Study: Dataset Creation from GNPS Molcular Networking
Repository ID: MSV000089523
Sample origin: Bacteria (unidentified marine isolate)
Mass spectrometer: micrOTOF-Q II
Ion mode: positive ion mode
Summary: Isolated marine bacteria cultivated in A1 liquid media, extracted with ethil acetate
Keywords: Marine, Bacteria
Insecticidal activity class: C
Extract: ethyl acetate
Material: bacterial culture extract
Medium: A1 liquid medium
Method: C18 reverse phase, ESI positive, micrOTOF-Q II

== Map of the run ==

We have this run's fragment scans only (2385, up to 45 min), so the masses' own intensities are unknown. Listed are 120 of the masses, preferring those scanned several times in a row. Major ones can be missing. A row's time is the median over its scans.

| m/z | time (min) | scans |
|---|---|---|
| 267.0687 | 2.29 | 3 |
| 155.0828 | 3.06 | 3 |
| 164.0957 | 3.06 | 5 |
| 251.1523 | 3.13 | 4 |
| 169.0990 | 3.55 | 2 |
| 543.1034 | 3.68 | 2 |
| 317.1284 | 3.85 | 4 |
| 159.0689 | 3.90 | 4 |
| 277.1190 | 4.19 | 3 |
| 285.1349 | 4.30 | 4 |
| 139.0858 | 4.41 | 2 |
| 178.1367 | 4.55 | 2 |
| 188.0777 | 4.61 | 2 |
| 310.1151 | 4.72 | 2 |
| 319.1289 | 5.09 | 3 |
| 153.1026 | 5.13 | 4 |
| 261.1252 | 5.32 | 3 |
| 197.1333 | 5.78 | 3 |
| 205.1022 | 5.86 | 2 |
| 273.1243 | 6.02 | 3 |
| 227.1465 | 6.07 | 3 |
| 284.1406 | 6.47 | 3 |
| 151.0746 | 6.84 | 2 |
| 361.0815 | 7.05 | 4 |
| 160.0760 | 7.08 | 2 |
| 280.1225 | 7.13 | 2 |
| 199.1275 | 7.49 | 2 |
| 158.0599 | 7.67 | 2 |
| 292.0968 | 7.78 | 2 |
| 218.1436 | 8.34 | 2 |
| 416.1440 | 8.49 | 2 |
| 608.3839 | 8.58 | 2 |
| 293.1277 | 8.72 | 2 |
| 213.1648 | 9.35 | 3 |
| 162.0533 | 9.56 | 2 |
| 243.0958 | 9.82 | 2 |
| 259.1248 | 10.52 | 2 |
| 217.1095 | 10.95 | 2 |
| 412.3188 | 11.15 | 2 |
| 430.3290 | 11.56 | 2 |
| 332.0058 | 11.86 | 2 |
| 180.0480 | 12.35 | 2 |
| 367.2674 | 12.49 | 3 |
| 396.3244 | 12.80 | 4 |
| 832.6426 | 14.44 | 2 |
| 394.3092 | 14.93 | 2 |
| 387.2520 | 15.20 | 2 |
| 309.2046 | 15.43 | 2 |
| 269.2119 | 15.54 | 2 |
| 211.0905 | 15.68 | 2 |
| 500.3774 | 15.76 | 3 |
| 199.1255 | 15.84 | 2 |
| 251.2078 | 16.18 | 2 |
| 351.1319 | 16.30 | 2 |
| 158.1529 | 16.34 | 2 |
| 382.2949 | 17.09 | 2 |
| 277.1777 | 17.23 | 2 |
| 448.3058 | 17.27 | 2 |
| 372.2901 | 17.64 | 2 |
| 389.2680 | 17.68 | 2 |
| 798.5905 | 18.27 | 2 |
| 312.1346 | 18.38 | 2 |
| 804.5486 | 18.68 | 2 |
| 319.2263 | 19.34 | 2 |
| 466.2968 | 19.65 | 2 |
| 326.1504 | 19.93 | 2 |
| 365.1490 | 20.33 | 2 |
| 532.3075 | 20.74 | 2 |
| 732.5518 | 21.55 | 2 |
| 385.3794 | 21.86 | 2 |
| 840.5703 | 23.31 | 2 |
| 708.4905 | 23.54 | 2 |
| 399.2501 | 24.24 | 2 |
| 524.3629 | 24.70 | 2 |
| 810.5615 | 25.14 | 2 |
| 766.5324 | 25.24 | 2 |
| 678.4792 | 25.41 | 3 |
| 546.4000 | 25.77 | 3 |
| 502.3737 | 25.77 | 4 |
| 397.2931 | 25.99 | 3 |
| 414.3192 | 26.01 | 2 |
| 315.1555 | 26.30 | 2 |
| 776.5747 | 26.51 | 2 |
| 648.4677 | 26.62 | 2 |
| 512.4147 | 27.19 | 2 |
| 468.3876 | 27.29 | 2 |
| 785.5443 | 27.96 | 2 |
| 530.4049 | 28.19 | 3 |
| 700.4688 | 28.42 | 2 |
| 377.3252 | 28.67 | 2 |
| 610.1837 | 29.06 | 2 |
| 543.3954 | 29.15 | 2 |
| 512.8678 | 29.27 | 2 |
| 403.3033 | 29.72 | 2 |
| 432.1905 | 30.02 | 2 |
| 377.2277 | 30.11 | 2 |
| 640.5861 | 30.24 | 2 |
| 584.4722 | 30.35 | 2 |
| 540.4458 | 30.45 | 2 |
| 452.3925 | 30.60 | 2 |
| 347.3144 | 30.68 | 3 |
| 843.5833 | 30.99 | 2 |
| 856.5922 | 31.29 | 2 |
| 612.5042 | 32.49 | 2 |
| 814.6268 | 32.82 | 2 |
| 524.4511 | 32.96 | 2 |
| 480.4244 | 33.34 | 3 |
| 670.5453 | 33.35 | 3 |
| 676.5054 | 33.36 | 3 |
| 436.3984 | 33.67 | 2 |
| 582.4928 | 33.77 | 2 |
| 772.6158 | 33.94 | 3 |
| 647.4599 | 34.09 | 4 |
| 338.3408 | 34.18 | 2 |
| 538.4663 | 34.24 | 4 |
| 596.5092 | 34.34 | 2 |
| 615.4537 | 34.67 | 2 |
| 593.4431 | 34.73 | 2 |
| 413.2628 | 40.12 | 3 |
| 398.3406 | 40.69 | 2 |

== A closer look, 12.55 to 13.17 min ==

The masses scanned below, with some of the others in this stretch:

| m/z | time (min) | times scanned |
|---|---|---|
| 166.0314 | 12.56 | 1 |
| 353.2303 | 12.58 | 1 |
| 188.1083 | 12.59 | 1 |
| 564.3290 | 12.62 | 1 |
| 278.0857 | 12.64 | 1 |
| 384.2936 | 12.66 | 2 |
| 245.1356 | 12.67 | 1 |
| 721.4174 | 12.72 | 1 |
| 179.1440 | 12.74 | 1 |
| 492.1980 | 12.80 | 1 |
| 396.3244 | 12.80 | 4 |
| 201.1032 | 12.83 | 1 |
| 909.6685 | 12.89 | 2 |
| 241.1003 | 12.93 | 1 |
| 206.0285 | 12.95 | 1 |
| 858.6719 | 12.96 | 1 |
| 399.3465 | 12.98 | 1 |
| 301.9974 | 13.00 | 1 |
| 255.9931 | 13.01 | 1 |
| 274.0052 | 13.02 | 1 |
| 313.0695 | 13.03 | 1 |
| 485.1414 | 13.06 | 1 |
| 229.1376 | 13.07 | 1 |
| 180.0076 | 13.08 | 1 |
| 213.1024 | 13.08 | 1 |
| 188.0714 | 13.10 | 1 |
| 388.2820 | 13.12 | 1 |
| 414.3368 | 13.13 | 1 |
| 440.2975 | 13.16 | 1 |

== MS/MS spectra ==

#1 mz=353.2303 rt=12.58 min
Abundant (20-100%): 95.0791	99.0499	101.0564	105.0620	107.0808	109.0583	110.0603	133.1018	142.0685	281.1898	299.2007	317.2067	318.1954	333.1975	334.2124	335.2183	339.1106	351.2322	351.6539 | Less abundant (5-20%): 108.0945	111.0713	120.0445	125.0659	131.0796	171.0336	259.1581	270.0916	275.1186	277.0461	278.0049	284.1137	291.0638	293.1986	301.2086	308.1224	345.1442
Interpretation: Best ion formula, uncertain: C20H33O5+. This spectrum alone may not be enough to confirm it. Much of the strong signal is not assigned to this ion.

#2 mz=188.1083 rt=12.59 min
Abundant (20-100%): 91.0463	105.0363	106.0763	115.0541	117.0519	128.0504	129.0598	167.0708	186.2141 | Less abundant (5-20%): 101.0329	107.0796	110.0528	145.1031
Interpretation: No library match. Formula: undetermined. By mass alone: 115.0541 C9H7+.

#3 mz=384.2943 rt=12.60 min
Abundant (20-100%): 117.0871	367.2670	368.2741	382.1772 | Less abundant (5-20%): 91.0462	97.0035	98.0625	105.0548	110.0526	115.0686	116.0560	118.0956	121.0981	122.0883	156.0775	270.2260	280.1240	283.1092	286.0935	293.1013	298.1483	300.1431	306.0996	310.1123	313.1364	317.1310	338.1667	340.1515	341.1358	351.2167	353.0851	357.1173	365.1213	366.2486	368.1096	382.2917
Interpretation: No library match. Formula: undetermined. Losses from the precursor: NH3 to 367.2670. By mass alone: 105.0548 C4H9O3+.

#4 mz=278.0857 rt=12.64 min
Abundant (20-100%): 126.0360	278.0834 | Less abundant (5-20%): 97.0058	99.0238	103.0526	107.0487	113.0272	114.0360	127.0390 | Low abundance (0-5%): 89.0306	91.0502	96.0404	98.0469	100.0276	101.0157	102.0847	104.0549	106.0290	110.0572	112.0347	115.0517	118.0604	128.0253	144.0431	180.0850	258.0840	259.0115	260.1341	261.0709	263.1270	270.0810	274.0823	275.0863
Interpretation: Best ion formula, uncertain: C14H16NO3S+. Confidence 0.60.
Candidates for C14H15NO3S [M+H]+, with the chance of each:
  Acaromyester A, Cc1ncsc1CCOC(=O)Cc1ccc(O)cc1, p=0.10
  other, p=0.90
Peaks:
  m/z 103.0526 C8H7+ loss of C6H9NO3S
  m/z 107.0487 C7H7O+ loss of C7H9NO2S
  m/z 114.0360 C5H8NS+ loss of C9H8O3
  m/z 126.0360 C6H8NS+ loss of C8H8O3
  m/z 278.0834 C14H16NO3S+ precursor

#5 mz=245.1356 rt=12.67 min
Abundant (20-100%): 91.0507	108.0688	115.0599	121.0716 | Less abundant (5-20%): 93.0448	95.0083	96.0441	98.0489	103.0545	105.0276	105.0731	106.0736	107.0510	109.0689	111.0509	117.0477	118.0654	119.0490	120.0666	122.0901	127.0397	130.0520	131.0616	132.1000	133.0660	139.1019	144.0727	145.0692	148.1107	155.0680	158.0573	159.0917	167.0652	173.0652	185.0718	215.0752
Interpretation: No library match. Formula: undetermined. By mass alone: 118.0654 C8H8N+, 103.0545 C8H7+.

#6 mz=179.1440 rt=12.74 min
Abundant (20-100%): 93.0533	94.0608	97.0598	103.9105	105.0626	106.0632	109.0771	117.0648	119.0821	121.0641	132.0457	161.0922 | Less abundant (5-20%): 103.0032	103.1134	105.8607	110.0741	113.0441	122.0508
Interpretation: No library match. Formula: undetermined.

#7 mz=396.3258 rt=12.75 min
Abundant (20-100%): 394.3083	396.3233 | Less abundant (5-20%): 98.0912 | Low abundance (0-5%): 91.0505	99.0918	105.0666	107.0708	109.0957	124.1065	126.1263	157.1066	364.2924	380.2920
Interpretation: C27H42NO+; most likely C27H41NO as [M+H]+. No structure assigned.

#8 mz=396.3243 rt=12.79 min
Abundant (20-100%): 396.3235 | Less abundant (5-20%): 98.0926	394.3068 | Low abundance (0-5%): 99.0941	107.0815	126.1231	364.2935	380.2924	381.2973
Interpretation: C27H42NO+; most likely C27H41NO as [M+H]+. No structure assigned.

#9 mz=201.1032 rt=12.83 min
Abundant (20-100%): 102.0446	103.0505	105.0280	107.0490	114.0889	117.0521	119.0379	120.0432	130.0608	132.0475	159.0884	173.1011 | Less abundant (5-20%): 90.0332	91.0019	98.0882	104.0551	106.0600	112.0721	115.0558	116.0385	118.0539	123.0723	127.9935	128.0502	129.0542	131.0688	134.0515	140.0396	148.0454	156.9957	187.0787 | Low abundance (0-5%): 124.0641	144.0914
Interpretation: Best ion formula, uncertain: C12H13N2O+. This spectrum alone may not be enough to confirm it. Much of the strong signal is not assigned to this ion.

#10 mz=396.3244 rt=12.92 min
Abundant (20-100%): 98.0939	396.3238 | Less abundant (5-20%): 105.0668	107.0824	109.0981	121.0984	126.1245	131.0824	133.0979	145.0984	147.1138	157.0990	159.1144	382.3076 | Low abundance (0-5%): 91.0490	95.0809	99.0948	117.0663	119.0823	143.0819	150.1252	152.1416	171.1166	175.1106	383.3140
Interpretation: Best ion formula, uncertain: C27H42NO+. This scan alone may not settle the call. Much of the strong signal is not assigned to this ion.

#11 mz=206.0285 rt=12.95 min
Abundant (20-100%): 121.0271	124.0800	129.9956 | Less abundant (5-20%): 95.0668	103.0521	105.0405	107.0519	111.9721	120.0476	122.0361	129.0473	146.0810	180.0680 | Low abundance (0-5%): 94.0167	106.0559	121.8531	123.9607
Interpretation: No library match. Ranked ion formulas (unconfirmed): C10H8NO2S+, score 0.15.

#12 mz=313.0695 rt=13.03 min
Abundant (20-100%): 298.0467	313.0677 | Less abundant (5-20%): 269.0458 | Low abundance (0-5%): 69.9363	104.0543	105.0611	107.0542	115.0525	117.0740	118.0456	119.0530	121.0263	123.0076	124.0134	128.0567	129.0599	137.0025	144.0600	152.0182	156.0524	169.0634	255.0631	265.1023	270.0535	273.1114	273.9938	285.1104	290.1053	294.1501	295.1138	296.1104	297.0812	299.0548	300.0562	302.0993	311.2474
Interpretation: C17H13O6+; most likely C17H12O6 as [M+H]+. No structure assigned. Confidence 0.80.
Peaks:
  m/z 115.0525 C9H7+ loss of C8H6O6
  m/z 255.0631 C15H11O4+ loss of C2H2O2
  m/z 298.0467 C16H10O6+•
  m/z 299.0548 C16H11O6+ loss of CH2
  m/z 313.0677 C17H13O6+ precursor

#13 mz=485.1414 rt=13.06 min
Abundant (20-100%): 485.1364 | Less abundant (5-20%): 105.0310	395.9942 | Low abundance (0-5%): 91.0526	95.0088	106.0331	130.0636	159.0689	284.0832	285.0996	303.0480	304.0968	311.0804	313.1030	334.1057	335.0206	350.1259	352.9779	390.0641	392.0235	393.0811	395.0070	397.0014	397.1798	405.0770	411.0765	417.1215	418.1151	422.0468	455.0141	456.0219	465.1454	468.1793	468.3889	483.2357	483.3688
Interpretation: Best ion formula, uncertain: C23H26NaO10+.

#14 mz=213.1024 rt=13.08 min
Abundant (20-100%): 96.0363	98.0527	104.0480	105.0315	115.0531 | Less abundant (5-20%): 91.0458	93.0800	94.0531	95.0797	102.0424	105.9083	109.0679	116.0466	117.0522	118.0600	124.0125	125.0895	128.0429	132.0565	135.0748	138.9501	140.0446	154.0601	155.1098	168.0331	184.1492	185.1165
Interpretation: C13H13N2O+; most likely C13H12N2O as [M+H]+. No structure assigned. Much of the strong signal is not assigned to this ion.

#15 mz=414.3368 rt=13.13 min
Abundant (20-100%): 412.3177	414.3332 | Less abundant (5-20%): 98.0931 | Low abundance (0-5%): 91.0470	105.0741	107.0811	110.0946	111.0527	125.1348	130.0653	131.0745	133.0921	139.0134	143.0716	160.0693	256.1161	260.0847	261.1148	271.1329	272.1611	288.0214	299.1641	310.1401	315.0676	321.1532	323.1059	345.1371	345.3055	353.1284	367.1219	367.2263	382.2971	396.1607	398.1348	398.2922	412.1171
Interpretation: Ion formula C27H44NO2+; adduct and structure open.

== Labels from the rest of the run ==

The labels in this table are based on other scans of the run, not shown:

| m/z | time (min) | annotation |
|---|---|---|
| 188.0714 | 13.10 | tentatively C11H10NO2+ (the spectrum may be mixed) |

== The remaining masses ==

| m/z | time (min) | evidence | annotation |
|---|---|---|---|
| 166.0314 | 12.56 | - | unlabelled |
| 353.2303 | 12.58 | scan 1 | tentatively C20H33O5+ (the spectrum may be mixed) |
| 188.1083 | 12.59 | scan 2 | unlabelled |
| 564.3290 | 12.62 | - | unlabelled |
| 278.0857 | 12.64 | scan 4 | tentatively C14H16NO3S+ |
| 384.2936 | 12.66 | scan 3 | unlabelled |
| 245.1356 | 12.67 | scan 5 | unlabelled |
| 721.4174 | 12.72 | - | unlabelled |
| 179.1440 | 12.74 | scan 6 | unlabelled |
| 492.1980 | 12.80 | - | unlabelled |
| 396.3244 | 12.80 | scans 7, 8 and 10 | probably C27H41NO [M+H]+ |
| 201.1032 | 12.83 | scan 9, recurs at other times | tentatively C12H13N2O+ (the spectrum may be mixed) (perhaps background, or a peak's tail) |
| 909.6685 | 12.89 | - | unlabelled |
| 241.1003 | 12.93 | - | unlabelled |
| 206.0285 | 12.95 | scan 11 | unlabelled |
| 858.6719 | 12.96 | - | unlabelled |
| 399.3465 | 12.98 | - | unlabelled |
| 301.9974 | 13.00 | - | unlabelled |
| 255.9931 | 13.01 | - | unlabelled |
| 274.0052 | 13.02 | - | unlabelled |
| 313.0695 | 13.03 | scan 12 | probably C17H12O6 [M+H]+ |
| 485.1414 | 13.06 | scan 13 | tentatively C23H26NaO10+ |
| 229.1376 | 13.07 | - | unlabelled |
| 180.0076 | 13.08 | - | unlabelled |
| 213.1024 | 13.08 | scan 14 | probably C13H12N2O [M+H]+ (the spectrum may be mixed) |
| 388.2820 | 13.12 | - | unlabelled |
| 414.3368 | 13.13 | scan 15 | probably C27H44NO2+ |
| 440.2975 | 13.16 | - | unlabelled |